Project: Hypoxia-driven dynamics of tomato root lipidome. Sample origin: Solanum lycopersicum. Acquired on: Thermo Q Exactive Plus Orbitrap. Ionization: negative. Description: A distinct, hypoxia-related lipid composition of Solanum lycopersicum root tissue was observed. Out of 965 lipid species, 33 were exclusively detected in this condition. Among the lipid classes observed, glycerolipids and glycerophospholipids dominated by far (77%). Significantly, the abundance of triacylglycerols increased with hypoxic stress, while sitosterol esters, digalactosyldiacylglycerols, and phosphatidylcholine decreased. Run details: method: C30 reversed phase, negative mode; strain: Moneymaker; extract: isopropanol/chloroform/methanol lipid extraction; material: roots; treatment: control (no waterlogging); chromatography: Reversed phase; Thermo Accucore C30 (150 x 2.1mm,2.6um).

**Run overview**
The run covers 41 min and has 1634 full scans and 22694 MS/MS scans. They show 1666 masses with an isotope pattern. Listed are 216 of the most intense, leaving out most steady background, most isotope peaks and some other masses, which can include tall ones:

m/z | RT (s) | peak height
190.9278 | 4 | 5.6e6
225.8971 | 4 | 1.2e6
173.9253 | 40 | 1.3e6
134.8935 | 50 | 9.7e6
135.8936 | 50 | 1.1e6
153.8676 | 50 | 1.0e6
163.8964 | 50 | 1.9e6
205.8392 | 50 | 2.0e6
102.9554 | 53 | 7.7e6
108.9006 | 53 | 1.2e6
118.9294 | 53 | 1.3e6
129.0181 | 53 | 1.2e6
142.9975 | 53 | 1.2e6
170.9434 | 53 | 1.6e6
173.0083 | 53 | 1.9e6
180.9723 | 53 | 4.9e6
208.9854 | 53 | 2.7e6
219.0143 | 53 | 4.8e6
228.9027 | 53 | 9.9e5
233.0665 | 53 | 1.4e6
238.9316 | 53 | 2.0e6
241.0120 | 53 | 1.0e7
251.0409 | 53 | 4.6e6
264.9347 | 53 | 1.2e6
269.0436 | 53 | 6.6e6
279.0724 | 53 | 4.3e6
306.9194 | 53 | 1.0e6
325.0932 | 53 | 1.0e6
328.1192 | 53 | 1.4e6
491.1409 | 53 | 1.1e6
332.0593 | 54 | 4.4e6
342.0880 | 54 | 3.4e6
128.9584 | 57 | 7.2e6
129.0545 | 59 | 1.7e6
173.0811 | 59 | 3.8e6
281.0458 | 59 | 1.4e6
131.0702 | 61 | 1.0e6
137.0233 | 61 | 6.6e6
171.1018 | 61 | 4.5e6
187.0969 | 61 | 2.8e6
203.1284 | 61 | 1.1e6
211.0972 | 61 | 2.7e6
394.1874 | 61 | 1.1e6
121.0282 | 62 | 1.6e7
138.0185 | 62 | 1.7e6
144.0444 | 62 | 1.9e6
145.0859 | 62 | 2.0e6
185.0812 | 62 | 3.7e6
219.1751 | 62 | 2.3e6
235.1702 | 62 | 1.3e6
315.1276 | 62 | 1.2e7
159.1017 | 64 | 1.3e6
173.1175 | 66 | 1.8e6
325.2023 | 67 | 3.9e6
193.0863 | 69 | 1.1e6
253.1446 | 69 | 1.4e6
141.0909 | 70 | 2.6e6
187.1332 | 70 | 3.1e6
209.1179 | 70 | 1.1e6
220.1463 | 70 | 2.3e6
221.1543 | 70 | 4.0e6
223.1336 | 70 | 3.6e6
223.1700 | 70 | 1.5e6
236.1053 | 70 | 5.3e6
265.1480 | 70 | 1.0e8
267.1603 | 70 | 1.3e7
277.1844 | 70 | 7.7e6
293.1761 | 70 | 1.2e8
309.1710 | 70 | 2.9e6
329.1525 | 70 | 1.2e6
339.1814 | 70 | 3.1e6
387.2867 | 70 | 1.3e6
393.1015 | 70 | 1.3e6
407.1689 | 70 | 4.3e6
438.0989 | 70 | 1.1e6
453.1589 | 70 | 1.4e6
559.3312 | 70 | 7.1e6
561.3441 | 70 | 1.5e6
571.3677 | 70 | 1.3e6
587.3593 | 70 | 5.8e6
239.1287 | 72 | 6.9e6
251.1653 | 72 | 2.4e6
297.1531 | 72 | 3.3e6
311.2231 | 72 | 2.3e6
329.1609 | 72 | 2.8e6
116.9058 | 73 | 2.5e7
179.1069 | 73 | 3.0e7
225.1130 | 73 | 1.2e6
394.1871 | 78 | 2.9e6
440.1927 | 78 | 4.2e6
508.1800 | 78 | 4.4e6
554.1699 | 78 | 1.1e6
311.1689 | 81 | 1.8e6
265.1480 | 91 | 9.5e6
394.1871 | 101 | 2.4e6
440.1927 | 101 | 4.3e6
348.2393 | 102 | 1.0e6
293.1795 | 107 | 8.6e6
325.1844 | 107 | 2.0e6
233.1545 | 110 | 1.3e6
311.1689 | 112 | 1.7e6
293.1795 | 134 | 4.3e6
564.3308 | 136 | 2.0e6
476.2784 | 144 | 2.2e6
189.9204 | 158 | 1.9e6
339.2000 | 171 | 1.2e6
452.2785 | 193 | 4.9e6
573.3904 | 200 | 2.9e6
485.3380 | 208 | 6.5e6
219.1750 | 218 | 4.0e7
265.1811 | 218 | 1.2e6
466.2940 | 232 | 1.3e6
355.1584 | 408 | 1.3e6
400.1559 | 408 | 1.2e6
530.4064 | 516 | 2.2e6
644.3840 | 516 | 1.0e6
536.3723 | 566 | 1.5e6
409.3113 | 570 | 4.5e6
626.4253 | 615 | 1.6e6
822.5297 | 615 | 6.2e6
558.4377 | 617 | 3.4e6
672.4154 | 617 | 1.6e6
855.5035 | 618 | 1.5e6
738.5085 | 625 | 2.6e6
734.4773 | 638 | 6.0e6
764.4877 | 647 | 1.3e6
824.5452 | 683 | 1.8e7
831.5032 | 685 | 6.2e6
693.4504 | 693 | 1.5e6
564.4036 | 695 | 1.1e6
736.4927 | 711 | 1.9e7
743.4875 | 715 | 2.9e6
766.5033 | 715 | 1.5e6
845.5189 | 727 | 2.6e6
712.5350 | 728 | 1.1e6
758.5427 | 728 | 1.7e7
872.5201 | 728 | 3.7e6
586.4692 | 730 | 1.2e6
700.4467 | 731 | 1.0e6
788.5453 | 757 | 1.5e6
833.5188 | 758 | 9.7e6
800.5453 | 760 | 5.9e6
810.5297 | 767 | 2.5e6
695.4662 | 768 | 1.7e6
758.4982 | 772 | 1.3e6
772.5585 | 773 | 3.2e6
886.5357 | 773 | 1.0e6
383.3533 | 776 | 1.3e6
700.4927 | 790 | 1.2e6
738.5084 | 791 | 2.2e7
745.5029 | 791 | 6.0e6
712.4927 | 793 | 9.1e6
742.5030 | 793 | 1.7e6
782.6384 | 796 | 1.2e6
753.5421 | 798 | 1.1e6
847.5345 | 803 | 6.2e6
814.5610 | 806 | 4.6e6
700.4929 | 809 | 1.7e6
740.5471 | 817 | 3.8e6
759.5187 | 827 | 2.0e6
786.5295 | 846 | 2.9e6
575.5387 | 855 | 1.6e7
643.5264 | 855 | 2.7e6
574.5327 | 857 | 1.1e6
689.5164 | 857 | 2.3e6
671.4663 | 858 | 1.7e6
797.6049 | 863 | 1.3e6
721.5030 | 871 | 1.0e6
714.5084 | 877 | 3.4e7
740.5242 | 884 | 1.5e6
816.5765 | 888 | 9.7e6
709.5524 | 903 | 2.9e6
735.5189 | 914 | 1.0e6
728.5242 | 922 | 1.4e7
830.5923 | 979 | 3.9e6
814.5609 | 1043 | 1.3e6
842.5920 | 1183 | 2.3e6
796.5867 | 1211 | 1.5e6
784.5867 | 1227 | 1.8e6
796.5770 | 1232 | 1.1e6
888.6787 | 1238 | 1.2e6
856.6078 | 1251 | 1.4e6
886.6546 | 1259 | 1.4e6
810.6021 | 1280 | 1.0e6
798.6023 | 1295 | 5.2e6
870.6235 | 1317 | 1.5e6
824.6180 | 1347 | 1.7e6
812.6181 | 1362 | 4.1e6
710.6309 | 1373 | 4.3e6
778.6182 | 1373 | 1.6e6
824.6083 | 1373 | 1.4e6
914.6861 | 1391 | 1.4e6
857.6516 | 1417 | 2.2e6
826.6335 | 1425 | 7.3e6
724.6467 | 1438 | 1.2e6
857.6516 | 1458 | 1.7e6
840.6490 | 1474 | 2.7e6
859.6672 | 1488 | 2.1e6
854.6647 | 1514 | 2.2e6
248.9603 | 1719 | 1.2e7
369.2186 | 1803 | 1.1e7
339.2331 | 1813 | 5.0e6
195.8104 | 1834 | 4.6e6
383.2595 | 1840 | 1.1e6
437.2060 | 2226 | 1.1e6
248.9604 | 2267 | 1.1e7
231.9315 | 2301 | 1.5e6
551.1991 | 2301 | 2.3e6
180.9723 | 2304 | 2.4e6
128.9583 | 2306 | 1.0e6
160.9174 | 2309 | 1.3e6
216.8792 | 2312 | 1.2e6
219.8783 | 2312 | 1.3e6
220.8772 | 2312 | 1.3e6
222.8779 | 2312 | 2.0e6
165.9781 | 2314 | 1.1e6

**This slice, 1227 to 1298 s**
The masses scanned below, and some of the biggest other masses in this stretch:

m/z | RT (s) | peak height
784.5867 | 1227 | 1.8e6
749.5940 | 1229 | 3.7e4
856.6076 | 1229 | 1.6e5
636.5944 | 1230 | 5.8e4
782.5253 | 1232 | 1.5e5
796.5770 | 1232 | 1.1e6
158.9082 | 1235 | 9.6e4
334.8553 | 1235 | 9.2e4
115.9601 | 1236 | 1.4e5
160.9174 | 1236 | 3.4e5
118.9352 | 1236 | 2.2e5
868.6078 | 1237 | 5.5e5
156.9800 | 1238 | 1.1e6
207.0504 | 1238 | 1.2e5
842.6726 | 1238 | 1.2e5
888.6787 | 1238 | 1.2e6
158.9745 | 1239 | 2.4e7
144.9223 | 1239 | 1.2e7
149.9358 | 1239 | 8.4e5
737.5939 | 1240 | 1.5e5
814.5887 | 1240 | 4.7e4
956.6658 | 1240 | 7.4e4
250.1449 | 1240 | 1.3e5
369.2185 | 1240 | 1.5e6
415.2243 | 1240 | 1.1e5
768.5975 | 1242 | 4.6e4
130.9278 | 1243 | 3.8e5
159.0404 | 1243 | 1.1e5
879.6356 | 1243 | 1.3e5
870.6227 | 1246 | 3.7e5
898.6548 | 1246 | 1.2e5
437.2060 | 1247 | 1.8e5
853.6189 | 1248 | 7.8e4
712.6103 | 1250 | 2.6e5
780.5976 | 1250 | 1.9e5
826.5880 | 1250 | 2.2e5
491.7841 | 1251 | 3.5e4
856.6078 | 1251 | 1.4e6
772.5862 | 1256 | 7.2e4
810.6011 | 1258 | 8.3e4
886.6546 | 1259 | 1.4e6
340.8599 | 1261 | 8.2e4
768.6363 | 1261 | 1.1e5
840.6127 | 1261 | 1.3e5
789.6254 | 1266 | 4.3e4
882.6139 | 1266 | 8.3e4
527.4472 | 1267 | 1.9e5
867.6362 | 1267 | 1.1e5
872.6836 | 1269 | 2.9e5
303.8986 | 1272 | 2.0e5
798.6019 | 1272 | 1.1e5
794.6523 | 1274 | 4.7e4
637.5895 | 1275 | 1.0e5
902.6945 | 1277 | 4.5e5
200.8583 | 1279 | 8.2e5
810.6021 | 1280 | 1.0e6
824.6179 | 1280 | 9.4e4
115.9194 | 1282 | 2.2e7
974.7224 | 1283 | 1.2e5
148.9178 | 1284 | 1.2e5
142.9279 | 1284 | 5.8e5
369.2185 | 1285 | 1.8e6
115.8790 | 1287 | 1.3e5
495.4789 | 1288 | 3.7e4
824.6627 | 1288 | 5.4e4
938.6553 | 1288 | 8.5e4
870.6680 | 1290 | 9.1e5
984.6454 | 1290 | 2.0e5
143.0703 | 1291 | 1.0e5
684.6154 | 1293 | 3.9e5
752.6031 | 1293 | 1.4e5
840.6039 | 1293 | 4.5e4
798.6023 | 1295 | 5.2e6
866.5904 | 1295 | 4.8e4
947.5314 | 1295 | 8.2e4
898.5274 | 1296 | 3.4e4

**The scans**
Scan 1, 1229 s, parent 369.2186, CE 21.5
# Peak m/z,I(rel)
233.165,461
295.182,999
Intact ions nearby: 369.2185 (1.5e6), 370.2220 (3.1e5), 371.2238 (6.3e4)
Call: Best ion formula, uncertain: C22H29N2O3-. (p = 0.70).
Peak formulas, by exact mass:
  295.182 C19H23N2O- (loss of C3H6O2)
  233.165 C14H21N2O-

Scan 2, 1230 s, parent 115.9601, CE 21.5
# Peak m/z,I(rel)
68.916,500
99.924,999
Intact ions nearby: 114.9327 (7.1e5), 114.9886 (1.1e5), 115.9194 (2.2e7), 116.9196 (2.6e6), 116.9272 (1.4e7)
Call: Likely inorganic or metal-containing ion. A better scan would help confirm this. (p = 0.78) The spectrum may be mixed.

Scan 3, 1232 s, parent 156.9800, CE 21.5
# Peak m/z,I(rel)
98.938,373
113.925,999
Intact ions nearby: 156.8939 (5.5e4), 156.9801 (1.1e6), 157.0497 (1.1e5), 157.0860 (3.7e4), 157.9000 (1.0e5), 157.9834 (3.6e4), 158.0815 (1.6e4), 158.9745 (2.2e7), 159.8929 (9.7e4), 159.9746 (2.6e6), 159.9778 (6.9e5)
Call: Likely inorganic or metal-containing ion. (p = 0.80)

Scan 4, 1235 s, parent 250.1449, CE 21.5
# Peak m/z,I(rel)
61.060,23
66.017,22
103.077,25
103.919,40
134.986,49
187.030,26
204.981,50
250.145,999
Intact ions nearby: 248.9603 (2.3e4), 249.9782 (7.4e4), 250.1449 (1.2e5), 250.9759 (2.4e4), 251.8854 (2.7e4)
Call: Likely inorganic or metal-containing ion. A better scan would help confirm this. (p = 0.78)

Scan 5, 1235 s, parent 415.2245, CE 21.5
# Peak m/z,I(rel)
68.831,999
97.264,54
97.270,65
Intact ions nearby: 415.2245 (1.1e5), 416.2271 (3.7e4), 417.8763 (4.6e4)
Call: Best ion formula, uncertain: C23H31N2O5-. Another ion of the same compound would help confirm this. Some main peaks are unassigned, so the spectrum may be mixed.

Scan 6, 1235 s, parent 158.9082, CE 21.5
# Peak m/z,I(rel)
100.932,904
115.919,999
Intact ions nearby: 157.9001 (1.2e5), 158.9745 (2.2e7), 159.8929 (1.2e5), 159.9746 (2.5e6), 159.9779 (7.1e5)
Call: Likely inorganic or metal-containing ion. (p = 0.80) The spectrum may be mixed.

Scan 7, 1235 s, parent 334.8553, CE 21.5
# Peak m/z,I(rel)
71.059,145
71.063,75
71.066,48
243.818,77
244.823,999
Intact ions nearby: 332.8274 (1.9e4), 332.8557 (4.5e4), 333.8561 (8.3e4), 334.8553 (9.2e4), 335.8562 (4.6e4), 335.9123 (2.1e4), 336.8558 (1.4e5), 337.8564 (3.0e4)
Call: Likely inorganic or metal-containing ion. A better scan would help confirm this. (p = 0.78)

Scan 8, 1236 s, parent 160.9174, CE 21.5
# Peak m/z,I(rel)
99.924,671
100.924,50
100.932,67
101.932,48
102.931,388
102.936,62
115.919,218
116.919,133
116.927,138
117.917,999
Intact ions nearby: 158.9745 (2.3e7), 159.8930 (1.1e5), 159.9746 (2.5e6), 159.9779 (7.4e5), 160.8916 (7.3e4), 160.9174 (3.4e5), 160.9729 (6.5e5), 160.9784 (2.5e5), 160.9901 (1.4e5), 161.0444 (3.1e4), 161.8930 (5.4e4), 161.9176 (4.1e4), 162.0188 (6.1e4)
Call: Likely inorganic or metal-containing ion. (p = 0.80) The spectrum may be mixed.

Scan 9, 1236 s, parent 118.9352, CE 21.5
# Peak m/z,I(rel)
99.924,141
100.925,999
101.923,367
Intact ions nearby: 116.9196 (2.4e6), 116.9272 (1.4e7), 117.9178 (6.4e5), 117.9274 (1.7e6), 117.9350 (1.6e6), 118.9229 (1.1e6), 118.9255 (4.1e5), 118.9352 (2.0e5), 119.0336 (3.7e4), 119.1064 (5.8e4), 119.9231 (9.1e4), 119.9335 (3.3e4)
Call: Likely inorganic or metal-containing ion. A better scan would help confirm this. (p = 0.78) The spectrum may be mixed.

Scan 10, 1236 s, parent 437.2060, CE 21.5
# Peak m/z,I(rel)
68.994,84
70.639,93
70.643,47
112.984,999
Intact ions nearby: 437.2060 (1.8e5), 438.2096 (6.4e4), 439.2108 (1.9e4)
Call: Best ion formula, uncertain: C23H30N2NaO5-. Another ion of the same compound would help confirm this.

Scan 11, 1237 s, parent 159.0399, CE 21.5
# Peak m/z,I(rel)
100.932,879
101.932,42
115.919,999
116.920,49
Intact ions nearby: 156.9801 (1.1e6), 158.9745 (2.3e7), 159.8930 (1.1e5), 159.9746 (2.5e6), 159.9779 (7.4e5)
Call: Likely inorganic or metal-containing ion. (p = 0.80) The spectrum may be mixed.

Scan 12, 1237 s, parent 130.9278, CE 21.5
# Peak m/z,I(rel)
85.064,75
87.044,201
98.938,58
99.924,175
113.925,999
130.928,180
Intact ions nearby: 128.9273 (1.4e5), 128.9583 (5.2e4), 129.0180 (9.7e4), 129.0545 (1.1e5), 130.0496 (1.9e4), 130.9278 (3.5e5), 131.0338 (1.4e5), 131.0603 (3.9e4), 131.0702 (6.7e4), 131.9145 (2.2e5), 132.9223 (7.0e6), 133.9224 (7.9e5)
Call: Likely inorganic or metal-containing ion. (p = 0.80)

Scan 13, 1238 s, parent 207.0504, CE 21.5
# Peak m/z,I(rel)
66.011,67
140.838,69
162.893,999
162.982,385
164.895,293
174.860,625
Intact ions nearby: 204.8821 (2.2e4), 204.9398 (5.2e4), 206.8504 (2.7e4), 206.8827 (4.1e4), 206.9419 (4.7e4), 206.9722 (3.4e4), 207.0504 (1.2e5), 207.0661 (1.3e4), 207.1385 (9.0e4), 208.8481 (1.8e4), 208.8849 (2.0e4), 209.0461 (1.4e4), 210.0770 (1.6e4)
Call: Likely inorganic or metal-containing ion. (p = 0.80) The spectrum may be mixed.

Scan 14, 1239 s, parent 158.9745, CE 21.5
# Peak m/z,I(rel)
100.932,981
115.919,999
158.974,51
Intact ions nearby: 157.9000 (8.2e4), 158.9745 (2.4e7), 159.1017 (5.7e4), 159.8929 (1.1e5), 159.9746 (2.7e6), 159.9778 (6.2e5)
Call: Likely inorganic or metal-containing ion. (p = 0.80)

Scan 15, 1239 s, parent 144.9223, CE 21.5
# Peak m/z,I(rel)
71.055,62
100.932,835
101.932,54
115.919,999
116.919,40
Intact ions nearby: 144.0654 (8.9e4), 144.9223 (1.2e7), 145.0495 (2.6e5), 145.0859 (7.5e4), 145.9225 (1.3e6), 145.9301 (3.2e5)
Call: Likely inorganic or metal-containing ion. (p = 0.80)

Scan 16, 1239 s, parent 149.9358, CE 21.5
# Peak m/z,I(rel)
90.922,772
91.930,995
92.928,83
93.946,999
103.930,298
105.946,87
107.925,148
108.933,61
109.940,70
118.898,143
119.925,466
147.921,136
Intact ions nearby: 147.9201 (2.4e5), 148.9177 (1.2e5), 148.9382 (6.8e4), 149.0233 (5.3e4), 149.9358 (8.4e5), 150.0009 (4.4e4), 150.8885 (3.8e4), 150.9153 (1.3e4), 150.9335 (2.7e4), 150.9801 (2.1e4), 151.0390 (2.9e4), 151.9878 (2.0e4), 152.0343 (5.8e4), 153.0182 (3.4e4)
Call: Likely inorganic or metal-containing ion. (p = 0.80)

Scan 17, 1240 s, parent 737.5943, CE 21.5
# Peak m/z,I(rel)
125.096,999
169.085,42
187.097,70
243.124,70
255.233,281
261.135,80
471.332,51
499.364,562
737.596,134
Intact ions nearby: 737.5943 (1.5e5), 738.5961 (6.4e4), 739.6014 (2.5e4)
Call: Composition C44H81O8-; not identified further.

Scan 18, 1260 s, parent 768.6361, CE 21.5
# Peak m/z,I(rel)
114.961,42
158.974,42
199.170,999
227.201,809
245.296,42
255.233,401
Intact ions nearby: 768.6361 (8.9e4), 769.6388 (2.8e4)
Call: Best ion formula, uncertain: C45H86NO8-. (p = 0.81).
Peak formulas, by exact mass:
  255.233 C16H31O2-
  227.201 C14H27O2-
  199.170 C12H23O2-

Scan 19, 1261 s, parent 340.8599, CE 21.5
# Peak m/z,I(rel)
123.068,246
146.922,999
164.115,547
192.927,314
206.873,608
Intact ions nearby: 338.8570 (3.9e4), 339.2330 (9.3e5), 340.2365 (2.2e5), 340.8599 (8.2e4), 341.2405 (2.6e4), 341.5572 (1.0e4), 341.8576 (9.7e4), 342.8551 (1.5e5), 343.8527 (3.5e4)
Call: Likely inorganic or metal-containing ion. (p = 0.65) The spectrum may be mixed.

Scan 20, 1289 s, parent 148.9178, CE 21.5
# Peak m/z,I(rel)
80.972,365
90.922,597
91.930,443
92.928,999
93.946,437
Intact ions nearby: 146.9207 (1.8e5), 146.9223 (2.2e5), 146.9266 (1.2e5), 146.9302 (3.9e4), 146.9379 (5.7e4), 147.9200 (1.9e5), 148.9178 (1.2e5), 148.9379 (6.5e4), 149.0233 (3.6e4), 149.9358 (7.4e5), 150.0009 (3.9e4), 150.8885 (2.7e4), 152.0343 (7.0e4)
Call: Likely inorganic or metal-containing ion. (p = 0.80)

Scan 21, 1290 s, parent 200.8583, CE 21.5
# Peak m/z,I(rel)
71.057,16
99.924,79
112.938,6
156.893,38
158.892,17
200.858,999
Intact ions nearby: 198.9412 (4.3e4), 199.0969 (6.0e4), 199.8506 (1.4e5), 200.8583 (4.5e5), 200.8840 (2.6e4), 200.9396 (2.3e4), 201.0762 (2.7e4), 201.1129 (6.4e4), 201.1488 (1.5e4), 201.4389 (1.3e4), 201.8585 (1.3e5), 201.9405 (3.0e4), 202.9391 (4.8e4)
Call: Likely inorganic or metal-containing ion. (p = 0.80)

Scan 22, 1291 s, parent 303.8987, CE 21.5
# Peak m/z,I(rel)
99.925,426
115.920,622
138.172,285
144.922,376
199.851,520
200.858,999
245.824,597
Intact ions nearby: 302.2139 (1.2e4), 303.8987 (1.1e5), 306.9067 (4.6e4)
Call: Likely inorganic or metal-containing ion. (p = 0.80)

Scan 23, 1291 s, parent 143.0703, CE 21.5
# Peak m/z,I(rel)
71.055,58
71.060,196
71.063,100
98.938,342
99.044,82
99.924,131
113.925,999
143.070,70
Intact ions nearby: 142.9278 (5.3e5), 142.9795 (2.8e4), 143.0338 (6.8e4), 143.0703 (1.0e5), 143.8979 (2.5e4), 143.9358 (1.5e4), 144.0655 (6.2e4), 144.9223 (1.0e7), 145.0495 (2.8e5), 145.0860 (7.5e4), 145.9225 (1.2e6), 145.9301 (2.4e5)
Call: Likely inorganic or metal-containing ion. (p = 0.80) The spectrum may be mixed.

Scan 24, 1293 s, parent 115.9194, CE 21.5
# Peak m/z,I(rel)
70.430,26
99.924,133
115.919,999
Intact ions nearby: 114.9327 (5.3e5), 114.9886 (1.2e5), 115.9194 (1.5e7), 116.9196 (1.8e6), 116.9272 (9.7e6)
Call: Likely inorganic or metal-containing ion. A better scan would help confirm this. (p = 0.78)

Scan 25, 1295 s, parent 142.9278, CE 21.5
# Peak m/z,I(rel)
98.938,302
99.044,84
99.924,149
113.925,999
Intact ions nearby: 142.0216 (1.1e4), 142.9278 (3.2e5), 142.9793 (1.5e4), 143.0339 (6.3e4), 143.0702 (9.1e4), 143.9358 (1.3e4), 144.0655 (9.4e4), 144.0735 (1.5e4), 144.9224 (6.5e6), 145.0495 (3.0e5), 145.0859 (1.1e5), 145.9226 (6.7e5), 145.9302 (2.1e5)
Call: Likely inorganic or metal-containing ion. (p = 0.80)

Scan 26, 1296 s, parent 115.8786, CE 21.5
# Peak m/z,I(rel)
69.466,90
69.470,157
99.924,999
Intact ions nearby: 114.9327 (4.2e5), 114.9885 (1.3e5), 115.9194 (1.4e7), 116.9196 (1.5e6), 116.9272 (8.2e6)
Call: Likely inorganic or metal-containing ion. A better scan would help confirm this. (p = 0.78) The spectrum may be mixed.

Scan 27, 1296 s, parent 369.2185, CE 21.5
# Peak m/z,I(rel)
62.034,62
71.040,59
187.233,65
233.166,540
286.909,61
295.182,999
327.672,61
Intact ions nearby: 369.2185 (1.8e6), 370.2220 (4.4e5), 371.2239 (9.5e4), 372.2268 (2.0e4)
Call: Best ion formula, uncertain: C22H29N2O3-. (p = 0.71).
Peak formulas, by exact mass:
  295.182 C19H23N2O- (loss of C3H6O2)
  233.166 C14H21N2O-

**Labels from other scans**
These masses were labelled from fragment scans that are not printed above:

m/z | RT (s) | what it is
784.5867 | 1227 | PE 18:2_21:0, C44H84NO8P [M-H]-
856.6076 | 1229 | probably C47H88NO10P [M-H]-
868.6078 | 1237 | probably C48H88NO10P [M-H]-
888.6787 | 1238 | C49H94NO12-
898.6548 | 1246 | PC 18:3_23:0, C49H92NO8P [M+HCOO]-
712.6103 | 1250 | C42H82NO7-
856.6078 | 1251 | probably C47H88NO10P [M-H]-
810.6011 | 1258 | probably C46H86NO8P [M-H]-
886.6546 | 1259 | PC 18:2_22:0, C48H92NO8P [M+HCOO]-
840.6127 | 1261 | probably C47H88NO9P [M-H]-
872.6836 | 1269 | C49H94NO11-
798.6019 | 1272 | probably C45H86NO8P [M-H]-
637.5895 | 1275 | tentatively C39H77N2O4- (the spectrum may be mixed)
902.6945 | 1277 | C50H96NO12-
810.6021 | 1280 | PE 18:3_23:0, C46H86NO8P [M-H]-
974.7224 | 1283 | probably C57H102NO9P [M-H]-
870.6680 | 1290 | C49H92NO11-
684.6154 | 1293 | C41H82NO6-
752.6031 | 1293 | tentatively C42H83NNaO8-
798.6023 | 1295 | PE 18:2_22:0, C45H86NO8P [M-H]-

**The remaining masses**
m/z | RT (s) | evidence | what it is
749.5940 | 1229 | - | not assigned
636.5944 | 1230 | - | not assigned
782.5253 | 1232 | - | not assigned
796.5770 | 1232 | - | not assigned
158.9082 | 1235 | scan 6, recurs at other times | probably an inorganic or metal-containing ion (perhaps background, or a peak's tail)
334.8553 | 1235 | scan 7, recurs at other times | probably an inorganic or metal-containing ion (perhaps background, or a peak's tail)
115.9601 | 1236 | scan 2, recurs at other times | probably an inorganic or metal-containing ion (perhaps background, or a peak's tail)
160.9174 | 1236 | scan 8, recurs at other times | probably an inorganic or metal-containing ion (perhaps background, or a peak's tail)
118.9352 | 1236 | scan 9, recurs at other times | probably an inorganic or metal-containing ion (perhaps background, or a peak's tail)
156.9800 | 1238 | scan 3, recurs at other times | probably an inorganic or metal-containing ion (perhaps background, or a peak's tail)
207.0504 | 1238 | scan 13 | probably an inorganic or metal-containing ion
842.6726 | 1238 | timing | probably [M-H]- of the molecule that gives 888.6787 (C48H93NO10)
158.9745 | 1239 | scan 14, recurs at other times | probably an inorganic or metal-containing ion (perhaps background, or a peak's tail)
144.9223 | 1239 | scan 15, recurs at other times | probably an inorganic or metal-containing ion (perhaps background, or a peak's tail)
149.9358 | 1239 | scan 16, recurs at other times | probably an inorganic or metal-containing ion (perhaps background, or a peak's tail)
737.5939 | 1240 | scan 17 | probably C44H81O8-
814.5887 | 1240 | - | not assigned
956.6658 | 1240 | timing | probably [M+HCOO+HCOONa]- of the molecule that gives 888.6787 (C48H93NO10)
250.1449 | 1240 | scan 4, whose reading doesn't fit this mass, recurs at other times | not assigned (perhaps background, or a peak's tail)
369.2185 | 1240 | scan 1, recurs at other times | tentatively C22H29N2O3- (perhaps background, or a peak's tail)
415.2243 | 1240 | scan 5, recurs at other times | tentatively C23H31N2O5- (the spectrum may be mixed) (perhaps background, or a peak's tail)
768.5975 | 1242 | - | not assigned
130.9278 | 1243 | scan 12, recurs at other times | probably an inorganic or metal-containing ion (perhaps background, or a peak's tail)
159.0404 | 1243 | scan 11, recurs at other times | probably an inorganic or metal-containing ion (perhaps background, or a peak's tail)
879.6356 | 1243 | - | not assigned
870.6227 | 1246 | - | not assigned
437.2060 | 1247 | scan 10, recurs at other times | tentatively C23H30N2NaO5- (perhaps background, or a peak's tail)
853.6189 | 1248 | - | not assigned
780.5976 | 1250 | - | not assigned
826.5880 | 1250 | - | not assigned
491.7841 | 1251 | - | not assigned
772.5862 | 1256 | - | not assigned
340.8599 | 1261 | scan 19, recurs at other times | probably an inorganic or metal-containing ion (perhaps background, or a peak's tail)
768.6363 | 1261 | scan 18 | tentatively C45H86NO8-
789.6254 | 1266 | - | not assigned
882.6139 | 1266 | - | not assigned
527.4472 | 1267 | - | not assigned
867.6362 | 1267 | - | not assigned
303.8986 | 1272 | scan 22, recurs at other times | probably an inorganic or metal-containing ion (perhaps background, or a peak's tail)
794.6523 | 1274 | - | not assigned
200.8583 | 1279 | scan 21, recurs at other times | probably an inorganic or metal-containing ion (perhaps background, or a peak's tail)
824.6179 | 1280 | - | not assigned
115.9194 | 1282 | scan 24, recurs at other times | probably an inorganic or metal-containing ion (perhaps background, or a peak's tail)
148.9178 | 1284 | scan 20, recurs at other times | probably an inorganic or metal-containing ion (perhaps background, or a peak's tail)
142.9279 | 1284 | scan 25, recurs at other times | probably an inorganic or metal-containing ion (perhaps background, or a peak's tail)
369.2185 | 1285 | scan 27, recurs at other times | tentatively C22H29N2O3- (perhaps background, or a peak's tail)
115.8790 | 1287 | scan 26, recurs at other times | probably an inorganic or metal-containing ion (perhaps background, or a peak's tail)
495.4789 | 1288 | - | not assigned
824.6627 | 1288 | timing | probably [M-H]- of the molecule that gives 870.6680 (C48H91NO9)
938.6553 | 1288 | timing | probably [M+HCOO+HCOONa]- of the molecule that gives 870.6680 (C48H91NO9)
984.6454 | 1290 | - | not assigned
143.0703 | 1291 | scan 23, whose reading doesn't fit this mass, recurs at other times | not assigned (perhaps background, or a peak's tail)
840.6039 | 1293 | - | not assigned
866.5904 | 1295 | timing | probably [M-H+HCOONa]- of the molecule that gives 798.6023 (PE 18:2_22:0)
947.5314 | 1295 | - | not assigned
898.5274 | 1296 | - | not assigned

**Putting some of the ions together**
- At 1238 s, 3 masses probably come from one molecule, C48H93NO10: 888.6787 [M+HCOO]-, 842.6726 [M-H]- and 956.6658 [M+HCOO+HCOONa]-.
- At 1290 s, 3 masses probably come from one molecule, C48H91NO9: 870.6680 [M+HCOO]-, 824.6627 [M-H]- and 938.6553 [M+HCOO+HCOONa]-.
- At 1295 s, 2 masses probably come from one molecule, PE 18:2_22:0 (C45H86NO8P): 798.6023 [M-H]- and 866.5904 [M-H+HCOONa]-.